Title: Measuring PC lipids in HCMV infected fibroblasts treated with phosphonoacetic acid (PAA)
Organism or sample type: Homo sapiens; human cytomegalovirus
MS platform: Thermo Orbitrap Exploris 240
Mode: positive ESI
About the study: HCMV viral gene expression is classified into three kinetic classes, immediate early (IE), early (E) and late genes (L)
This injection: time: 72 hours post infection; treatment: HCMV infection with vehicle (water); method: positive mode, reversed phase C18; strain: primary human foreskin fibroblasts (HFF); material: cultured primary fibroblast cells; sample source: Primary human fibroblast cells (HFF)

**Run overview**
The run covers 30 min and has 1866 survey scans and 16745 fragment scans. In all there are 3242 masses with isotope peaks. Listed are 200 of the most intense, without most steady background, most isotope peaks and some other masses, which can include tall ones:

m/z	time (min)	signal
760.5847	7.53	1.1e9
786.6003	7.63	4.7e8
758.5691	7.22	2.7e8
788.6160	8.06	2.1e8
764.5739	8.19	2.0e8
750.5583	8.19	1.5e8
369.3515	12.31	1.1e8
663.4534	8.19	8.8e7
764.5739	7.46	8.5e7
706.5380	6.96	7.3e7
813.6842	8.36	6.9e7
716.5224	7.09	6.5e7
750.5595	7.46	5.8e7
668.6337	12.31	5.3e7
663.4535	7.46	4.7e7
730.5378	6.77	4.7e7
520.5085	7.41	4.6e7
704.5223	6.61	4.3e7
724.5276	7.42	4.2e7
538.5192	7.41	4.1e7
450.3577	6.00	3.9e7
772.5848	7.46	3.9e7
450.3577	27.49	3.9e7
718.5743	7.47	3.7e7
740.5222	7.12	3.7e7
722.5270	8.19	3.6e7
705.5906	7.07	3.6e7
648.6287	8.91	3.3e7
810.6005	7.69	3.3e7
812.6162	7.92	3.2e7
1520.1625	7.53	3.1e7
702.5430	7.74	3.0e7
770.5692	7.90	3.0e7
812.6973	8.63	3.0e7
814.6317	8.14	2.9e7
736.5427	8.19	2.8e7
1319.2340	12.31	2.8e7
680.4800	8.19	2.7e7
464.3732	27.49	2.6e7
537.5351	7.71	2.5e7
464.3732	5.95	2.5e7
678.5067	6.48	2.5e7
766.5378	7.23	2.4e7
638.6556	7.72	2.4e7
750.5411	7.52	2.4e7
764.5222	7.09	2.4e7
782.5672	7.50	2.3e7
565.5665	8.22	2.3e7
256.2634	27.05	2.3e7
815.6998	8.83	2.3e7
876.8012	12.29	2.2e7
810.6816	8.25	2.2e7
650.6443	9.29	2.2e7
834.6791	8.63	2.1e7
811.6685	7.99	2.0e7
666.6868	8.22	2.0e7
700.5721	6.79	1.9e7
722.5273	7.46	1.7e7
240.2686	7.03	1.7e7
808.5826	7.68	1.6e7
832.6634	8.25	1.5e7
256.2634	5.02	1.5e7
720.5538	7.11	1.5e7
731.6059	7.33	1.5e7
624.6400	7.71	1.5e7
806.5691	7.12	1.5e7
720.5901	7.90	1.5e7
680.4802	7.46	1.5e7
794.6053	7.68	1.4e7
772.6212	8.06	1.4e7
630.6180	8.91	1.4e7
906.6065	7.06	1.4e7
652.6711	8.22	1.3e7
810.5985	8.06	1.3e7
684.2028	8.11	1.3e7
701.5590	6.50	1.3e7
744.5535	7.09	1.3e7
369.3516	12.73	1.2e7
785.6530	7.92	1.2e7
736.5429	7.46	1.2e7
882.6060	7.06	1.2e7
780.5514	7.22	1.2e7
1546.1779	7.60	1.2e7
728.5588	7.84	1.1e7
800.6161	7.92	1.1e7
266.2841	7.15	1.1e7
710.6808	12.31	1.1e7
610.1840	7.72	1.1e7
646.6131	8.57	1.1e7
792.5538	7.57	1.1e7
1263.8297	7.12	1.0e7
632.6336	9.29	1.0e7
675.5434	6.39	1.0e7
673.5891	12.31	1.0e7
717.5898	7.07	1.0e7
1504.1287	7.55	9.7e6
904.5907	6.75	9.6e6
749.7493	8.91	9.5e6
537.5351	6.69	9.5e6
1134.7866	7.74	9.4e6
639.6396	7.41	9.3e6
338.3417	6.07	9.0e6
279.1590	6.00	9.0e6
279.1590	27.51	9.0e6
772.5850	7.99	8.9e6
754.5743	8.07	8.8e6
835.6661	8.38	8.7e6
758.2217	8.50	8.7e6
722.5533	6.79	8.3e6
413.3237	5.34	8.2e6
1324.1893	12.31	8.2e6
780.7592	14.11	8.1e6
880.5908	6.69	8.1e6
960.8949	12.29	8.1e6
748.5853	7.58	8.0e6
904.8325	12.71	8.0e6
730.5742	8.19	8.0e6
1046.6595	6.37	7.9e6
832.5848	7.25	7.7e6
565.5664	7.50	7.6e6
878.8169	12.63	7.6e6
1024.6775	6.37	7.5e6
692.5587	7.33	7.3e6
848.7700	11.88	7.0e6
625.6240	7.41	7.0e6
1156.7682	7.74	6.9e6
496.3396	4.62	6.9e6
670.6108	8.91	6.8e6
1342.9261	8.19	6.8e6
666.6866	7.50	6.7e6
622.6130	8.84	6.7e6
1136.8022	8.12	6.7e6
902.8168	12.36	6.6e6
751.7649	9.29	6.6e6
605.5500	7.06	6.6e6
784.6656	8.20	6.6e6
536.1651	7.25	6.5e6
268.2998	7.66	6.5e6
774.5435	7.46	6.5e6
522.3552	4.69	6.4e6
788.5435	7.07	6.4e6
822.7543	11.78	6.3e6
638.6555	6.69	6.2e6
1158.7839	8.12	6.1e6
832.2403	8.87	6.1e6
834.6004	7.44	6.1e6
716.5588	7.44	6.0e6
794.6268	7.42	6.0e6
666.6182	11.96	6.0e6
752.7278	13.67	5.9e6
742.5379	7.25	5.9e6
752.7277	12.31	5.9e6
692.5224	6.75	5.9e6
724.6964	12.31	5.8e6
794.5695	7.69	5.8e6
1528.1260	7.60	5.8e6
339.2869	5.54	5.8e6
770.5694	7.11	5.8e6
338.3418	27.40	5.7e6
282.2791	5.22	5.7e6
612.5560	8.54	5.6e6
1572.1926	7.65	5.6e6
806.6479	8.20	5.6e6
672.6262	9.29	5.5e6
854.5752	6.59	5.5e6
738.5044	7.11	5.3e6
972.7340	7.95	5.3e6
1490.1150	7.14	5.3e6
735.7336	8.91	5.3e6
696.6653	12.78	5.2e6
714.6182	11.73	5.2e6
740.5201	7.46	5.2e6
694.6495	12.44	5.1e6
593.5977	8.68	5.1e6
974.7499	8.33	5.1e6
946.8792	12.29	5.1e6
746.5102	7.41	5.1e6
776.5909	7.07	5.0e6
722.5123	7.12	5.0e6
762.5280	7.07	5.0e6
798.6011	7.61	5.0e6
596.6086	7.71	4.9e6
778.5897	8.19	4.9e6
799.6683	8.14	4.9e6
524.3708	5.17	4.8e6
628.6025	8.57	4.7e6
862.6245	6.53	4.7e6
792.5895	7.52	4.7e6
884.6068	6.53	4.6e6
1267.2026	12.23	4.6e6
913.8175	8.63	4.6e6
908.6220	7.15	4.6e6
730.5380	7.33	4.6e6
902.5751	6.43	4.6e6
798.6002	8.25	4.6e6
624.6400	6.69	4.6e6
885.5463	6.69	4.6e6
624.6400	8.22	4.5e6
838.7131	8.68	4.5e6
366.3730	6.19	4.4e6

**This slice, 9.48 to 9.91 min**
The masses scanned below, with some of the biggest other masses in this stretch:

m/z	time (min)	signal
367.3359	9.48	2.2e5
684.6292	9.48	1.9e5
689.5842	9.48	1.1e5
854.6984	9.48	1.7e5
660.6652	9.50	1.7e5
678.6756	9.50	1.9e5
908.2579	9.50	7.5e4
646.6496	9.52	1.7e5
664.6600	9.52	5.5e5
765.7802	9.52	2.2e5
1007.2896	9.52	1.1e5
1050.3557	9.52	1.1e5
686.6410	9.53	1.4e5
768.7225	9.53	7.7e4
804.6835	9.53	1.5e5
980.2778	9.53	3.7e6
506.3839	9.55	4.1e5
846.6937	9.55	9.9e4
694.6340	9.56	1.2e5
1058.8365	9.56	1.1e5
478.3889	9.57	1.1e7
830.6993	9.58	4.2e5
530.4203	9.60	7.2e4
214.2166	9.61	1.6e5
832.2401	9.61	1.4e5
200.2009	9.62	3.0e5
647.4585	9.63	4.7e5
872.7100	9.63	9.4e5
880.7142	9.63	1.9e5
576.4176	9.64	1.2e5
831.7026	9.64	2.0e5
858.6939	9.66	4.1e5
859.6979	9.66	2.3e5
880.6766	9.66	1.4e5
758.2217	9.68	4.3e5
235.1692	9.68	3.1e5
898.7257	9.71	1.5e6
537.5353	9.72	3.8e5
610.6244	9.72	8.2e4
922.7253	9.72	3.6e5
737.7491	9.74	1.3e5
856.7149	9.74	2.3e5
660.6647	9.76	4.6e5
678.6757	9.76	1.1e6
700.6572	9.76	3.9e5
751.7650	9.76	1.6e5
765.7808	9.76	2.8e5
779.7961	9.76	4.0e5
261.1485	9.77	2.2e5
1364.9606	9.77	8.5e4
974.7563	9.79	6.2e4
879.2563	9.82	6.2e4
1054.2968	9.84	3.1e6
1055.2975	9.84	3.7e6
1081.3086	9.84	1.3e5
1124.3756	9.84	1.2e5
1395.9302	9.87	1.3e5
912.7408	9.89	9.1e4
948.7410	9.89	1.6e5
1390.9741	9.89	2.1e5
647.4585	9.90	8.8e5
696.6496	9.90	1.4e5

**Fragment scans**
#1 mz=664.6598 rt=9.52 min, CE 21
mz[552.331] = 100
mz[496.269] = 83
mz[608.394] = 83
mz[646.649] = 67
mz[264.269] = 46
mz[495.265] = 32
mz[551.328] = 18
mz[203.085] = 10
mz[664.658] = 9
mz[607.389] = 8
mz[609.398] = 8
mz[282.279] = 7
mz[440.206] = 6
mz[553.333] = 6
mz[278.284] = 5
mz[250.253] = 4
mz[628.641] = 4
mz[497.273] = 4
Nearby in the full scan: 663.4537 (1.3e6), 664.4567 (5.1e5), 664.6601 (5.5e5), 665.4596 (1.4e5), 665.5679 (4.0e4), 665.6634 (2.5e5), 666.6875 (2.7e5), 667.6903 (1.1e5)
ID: Level 3: Cer 18:1;O2/25:0 | C43H85NO3 | [M+H]+. Double-bond positions are not determined.
Peaks:
  m/z 250.253 C17H32N+
  m/z 264.269 C18H34N+
  m/z 278.284 C19H36N+
  m/z 282.279 C18H36NO+
  m/z 646.649 C43H84NO2+
  m/z 664.658 C43H86NO3+ (precursor)

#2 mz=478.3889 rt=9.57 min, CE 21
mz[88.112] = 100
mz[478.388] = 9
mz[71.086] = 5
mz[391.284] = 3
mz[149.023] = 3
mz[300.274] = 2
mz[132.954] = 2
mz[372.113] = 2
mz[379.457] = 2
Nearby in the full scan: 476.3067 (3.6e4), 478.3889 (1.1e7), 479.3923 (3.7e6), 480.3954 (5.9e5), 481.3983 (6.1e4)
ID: Tentative composition C29H52NO4+. (p = 0.78).
Peaks:
  m/z 71.086 C5H11+
  m/z 88.112 C5H14N+
  m/z 478.388 C29H52NO4+ (precursor)

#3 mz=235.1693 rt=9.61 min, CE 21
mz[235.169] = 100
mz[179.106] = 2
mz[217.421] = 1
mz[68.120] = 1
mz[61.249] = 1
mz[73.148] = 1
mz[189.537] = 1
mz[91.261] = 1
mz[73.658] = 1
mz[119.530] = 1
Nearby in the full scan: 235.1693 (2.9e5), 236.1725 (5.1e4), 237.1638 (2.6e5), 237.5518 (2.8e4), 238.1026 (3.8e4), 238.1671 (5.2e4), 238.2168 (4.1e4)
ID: Ion formula C15H23O2+; adduct and structure open. A better scan would help confirm this.

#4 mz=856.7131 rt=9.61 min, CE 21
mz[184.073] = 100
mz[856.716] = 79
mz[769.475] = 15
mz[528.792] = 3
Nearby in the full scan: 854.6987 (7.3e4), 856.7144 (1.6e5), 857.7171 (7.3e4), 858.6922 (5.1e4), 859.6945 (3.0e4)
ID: Likely formula C50H98NO7P ([M+H]+, ion C50H99NO7P+). A better scan would help confirm this. (p = 0.76).
Peaks:
  m/z 184.073 C5H15NO4P+
  m/z 856.716 C50H99NO7P+ (precursor)

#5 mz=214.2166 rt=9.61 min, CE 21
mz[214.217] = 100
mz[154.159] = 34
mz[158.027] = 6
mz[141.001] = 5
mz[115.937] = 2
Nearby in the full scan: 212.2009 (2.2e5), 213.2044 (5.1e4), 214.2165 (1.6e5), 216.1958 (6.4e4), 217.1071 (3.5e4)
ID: Likely formula C13H27NO ([M+H]+, ion C13H28NO+). (p = 0.94).
Peaks:
  m/z 154.159 C10H20N+
  m/z 214.217 C13H28NO+ (precursor)

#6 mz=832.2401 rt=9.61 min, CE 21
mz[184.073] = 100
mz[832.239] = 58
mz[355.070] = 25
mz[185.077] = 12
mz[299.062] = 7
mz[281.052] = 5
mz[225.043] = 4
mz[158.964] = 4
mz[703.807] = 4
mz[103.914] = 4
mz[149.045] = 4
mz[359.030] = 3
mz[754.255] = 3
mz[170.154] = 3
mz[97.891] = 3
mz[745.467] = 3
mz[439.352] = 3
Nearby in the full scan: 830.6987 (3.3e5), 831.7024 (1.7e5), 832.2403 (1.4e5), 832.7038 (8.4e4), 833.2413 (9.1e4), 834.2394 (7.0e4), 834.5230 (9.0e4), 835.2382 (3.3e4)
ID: Likely siloxane background ion. A better scan would help confirm this. (p = 0.93) The spectrum may be mixed.

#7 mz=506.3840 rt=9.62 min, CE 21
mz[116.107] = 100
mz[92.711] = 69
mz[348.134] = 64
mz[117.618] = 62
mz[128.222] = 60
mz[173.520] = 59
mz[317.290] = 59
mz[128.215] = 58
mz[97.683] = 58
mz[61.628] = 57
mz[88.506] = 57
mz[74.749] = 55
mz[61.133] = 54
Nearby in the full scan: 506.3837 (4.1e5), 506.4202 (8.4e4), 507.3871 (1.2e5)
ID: Tentative composition C30H52NO5+. A better scan would help confirm this. Much of the strong signal is not assigned to this ion.

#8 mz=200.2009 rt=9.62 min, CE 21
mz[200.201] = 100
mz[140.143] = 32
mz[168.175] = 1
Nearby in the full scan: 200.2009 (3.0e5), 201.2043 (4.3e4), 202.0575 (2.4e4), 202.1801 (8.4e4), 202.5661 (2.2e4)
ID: Likely formula C12H25NO ([M+H]+, ion C12H26NO+). (p = 0.76).
Peaks:
  m/z 140.143 C9H18N+
  m/z 200.201 C12H26NO+ (precursor)

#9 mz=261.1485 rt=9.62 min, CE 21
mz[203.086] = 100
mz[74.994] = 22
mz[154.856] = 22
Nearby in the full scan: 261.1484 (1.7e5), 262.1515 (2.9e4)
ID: Tentative composition C16H21O3+.

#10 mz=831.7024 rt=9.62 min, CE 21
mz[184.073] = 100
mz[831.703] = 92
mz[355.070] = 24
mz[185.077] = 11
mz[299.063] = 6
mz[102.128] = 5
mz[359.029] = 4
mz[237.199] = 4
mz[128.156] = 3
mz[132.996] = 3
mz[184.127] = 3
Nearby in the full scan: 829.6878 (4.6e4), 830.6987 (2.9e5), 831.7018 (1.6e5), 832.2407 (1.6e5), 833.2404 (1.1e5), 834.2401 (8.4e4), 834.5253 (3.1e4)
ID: Likely the lipid PC O-40:1 (C48H96NO7P, [M+H]+). What was isolated is the M+1 isotope of that ion. (p = 0.82) The spectrum may be mixed.

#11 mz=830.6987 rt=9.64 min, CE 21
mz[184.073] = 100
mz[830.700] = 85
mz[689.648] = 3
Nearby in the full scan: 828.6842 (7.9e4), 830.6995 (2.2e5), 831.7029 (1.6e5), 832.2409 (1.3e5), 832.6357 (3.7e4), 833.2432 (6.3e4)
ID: Likely the lipid PC O-40:1 (C48H96NO7P, [M+H]+). (p = 0.88).
Peaks:
  m/z 184.073 C5H15NO4P+
  m/z 830.700 C48H97NO7P+ (precursor)

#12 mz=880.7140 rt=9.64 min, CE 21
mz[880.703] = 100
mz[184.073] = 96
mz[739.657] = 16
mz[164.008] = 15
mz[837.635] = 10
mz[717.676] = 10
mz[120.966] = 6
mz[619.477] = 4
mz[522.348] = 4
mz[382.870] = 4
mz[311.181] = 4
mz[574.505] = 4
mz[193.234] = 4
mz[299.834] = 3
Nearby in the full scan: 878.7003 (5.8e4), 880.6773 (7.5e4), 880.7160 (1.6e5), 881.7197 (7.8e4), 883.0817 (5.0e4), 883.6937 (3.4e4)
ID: [M+H]+ of PC O-44:4, C52H98NO7P (rule-based lipid annotation). Sum composition; the individual chains are not resolved.
Peaks:
  m/z 184.073 C5H15NO4P+
  m/z 717.676 C47H89O4+

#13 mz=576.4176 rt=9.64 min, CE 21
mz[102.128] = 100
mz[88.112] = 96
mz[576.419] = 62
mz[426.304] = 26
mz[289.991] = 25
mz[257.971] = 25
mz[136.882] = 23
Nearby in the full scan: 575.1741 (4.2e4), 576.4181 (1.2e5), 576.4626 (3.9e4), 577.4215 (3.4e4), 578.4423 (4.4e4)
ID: Formula: undetermined. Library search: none.

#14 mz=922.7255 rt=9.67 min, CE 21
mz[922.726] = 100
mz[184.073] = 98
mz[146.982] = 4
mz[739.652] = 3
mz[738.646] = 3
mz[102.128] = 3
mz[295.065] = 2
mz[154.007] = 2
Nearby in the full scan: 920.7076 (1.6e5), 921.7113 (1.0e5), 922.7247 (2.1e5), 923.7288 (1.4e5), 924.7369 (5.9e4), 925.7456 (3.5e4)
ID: [M+H]+ of PC 46:4, C54H100NO8P. (p = 0.98).
Peaks:
  m/z 184.073 C5H15NO4P+
  m/z 922.726 C54H101NO8P+ (precursor)

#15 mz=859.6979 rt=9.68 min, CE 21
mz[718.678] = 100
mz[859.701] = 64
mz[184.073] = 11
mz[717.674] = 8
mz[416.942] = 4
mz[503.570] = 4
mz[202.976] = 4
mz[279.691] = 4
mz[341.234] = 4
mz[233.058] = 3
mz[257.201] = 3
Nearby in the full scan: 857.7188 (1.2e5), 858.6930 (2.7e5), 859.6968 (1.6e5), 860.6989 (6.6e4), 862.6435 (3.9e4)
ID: Ion formula C49H97NO8P+; adduct and structure open. What was isolated is the M+1 isotope of that ion.

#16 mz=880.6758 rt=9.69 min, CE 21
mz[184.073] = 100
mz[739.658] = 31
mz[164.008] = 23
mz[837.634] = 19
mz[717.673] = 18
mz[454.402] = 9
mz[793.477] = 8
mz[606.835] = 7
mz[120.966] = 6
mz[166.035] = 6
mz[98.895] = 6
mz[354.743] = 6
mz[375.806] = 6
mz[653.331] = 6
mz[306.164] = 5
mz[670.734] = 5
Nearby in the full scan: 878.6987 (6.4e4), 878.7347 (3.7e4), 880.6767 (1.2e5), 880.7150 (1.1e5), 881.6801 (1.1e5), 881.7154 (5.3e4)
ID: Tentative composition C49H96NNaO8P+. (p = 0.86).
Peaks:
  m/z 164.008 C2H8NNaO4P+
  m/z 454.402 C29H53NNaO+
  m/z 717.673 C45H90NaO4+
  m/z 739.658 C47H88NaO4+
  m/z 837.634 C47H91NaO8P+

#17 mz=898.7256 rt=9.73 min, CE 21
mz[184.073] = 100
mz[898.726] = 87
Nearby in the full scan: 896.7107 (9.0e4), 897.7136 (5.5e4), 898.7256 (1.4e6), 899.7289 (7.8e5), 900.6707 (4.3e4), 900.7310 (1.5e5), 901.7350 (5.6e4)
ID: Likely the lipid PC 44:2 (C52H100NO8P, [M+H]+). A better scan would help confirm this. (p = 0.83).
Peaks:
  m/z 184.073 C5H15NO4P+
  m/z 898.726 C52H101NO8P+ (precursor)

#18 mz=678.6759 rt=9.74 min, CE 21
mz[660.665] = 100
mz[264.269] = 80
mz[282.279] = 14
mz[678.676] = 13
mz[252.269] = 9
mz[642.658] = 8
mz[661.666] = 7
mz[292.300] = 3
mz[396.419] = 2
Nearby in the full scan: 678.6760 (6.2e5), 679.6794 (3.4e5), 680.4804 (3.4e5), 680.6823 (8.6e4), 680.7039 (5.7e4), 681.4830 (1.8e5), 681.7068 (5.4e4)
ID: Lipid: Cer 18:1;O2/26:0 (C44H87NO3, [M+H]+). Double-bond positions are not determined.
Peaks:
  m/z 252.269 C17H34N+
  m/z 264.269 C18H34N+
  m/z 282.279 C18H36NO+
  m/z 660.665 C44H86NO2+
  m/z 678.676 C44H88NO3+ (precursor)

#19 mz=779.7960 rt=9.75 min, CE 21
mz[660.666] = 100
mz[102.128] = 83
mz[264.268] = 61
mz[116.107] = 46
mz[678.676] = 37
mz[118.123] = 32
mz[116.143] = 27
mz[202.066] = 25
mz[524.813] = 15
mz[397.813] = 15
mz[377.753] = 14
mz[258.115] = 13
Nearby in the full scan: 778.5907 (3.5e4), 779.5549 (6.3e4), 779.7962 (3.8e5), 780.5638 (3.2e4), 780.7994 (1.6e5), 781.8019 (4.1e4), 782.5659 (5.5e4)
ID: Formula: undetermined. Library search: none.

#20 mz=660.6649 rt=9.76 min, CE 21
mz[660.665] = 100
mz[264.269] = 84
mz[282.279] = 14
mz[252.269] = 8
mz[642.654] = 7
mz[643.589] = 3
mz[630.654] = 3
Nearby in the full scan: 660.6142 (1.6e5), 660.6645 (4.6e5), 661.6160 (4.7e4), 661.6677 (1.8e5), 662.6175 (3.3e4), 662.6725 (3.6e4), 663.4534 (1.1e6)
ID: Appears at about the same time as scan 18, and the two masses fit one molecule, C44H87NO3, as [M+H]+ there and [M+H-H2O]+ here. That would make the ion C44H86NO2+.
Peaks:
  m/z 252.269 C17H34N+
  m/z 264.269 C18H34N+
  m/z 282.279 C18H36NO+
  m/z 642.654 C44H84NO+
  m/z 660.665 C44H86NO2+ (precursor)

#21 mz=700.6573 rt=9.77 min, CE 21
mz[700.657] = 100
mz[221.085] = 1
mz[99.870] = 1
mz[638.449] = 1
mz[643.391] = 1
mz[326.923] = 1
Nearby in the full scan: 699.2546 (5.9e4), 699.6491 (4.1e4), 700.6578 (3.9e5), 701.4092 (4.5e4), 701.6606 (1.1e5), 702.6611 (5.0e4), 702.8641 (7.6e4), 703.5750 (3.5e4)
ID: Elutes with scan 18, and the two masses fit one molecule, C44H87NO3, as [M+H]+ there and [M+Na]+ here. The ion is then C44H87NNaO3+.

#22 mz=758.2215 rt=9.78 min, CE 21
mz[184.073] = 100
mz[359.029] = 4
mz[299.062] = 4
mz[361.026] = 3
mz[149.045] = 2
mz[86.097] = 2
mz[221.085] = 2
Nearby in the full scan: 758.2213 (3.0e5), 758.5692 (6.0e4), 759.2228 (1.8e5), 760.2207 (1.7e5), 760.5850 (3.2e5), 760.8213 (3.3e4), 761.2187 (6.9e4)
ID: Likely siloxane background ion. A better scan would help confirm this. (p = 0.93)

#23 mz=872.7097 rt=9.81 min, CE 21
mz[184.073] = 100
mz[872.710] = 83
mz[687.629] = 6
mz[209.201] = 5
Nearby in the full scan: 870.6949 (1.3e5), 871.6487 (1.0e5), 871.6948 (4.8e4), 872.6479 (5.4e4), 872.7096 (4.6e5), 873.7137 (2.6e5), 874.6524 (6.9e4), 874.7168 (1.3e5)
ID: phosphatidylcholine; PC 42:1; C50H98NO8P; [M+H]+. Sum composition; the individual chains are not resolved.
Peaks:
  m/z 184.073 C5H15NO4P+
  m/z 687.629 C45H83O4+
  m/z 872.710 C50H99NO8P+ (precursor)

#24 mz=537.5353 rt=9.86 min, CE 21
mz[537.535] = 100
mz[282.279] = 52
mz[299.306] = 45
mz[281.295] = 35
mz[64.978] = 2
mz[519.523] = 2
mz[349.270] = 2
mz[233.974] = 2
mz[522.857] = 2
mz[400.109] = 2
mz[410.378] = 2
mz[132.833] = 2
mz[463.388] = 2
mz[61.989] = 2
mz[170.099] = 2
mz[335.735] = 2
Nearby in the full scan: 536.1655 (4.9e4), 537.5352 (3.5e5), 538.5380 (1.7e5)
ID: Likely N-[2-(hexadecanoylamino)ethyl]hexadecanamide, CCCCCCCCCCCCCCCC(=O)NCCNC(=O)CCCCCCCCCCCCCCC or a close isomer (C34H68N2O2, [M+H]+). (p = 0.71). Likely class: Fatty Acyls.
Peaks:
  m/z 281.295 C18H37N2+
  m/z 282.279 C18H36NO+
  m/z 299.306 C18H39N2O+
  m/z 537.535 C34H69N2O2+ (precursor)

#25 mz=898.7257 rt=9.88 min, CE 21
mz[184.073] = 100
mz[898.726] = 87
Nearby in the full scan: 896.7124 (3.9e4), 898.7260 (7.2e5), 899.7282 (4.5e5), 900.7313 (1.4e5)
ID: Likely formula C52H100NO8P ([M+H]+, ion C52H101NO8P+). (p = 0.99). Likely class: Glycerophospholipids.
Peaks:
  m/z 184.073 C5H15NO4P+
  m/z 898.726 C52H101NO8P+ (precursor)

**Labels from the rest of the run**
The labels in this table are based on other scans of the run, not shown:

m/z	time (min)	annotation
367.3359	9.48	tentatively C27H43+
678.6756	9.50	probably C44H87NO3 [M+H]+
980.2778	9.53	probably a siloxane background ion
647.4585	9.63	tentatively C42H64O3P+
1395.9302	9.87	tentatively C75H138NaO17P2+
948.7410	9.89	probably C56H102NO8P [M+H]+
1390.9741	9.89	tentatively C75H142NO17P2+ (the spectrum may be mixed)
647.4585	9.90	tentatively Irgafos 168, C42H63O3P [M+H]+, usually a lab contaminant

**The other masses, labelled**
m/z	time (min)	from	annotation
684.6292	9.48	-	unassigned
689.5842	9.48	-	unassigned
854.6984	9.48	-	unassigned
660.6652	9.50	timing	probably [M+H-H2O]+ of the molecule that gives 678.6756 (C44H87NO3)
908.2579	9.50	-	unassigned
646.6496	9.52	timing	probably [M+H-H2O]+ of the molecule that gives 664.6600 (Cer 18:1;O2/25:0)
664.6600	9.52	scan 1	Cer 18:1;O2/25:0, C43H85NO3 [M+H]+
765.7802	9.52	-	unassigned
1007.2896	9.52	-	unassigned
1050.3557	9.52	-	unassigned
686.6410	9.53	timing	probably [M+Na]+ of the molecule that gives 664.6600 (Cer 18:1;O2/25:0)
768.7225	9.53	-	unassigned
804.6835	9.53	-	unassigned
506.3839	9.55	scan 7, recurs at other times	tentatively C30H52NO5+ (the spectrum may be mixed) (perhaps background, or a peak's tail)
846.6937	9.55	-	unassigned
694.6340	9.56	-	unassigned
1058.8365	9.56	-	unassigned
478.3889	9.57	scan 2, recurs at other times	tentatively C29H52NO4+ (perhaps background, or a peak's tail)
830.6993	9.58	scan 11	likely PC O-40:1, C48H96NO7P [M+H]+
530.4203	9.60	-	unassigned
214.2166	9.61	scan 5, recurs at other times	probably C13H27NO [M+H]+ (perhaps background, or a peak's tail)
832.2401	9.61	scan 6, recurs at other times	probably a siloxane background ion (perhaps background, or a peak's tail)
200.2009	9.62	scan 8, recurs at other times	probably C12H25NO [M+H]+ (perhaps background, or a peak's tail)
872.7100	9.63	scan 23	PC 42:1, C50H98NO8P [M+H]+
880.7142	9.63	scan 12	PC O-44:4, C52H98NO7P [M+H]+
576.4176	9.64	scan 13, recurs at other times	unassigned (perhaps background, or a peak's tail)
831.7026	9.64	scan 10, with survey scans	probably an isotope peak of 830.6993
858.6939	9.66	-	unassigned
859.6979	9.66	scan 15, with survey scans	probably an isotope peak of 858.6939
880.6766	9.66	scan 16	tentatively C49H96NNaO8P+
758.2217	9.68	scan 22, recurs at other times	probably a siloxane background ion (perhaps background, or a peak's tail)
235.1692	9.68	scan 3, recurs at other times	probably C15H23O2+ (perhaps background, or a peak's tail)
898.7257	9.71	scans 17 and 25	likely PC 44:2, C52H100NO8P [M+H]+
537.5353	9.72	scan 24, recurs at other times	likely N-[2-(hexadecanoylamino)ethyl]hexadecanamide or an isomer, C34H68N2O2 [M+H]+, usually a lab contaminant (perhaps background, or a peak's tail)
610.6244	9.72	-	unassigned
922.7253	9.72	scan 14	PC 46:4, C54H100NO8P [M+H]+
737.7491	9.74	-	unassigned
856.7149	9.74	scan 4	probably C50H98NO7P [M+H]+
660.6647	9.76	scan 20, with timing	probably [M+H-H2O]+ of the molecule that gives 678.6757 (Cer 18:1;O2/26:0)
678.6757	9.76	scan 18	Cer 18:1;O2/26:0, C44H87NO3 [M+H]+
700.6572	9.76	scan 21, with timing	probably [M+Na]+ of the molecule that gives 678.6757 (Cer 18:1;O2/26:0)
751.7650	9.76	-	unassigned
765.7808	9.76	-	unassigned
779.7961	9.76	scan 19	unassigned
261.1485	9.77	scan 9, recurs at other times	tentatively C16H21O3+ (perhaps background, or a peak's tail)
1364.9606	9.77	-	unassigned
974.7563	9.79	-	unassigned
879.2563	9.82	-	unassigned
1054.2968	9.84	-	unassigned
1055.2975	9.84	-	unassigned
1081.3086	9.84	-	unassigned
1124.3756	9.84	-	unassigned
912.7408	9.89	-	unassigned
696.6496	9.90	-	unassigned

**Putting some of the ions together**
- At 9.50 min, 2 masses probably come from one molecule, C44H87NO3: 678.6756 [M+H]+ and 660.6652 [M+H-H2O]+.
- At 9.52 min, 3 masses probably come from one molecule, Cer 18:1;O2/25:0 (C43H85NO3): 664.6600 [M+H]+, 686.6410 [M+Na]+ and 646.6496 [M+H-H2O]+.
- At 9.76 min, 3 masses probably come from one molecule, Cer 18:1;O2/26:0 (C44H87NO3): 678.6757 [M+H]+, 700.6572 [M+Na]+ and 660.6647 [M+H-H2O]+.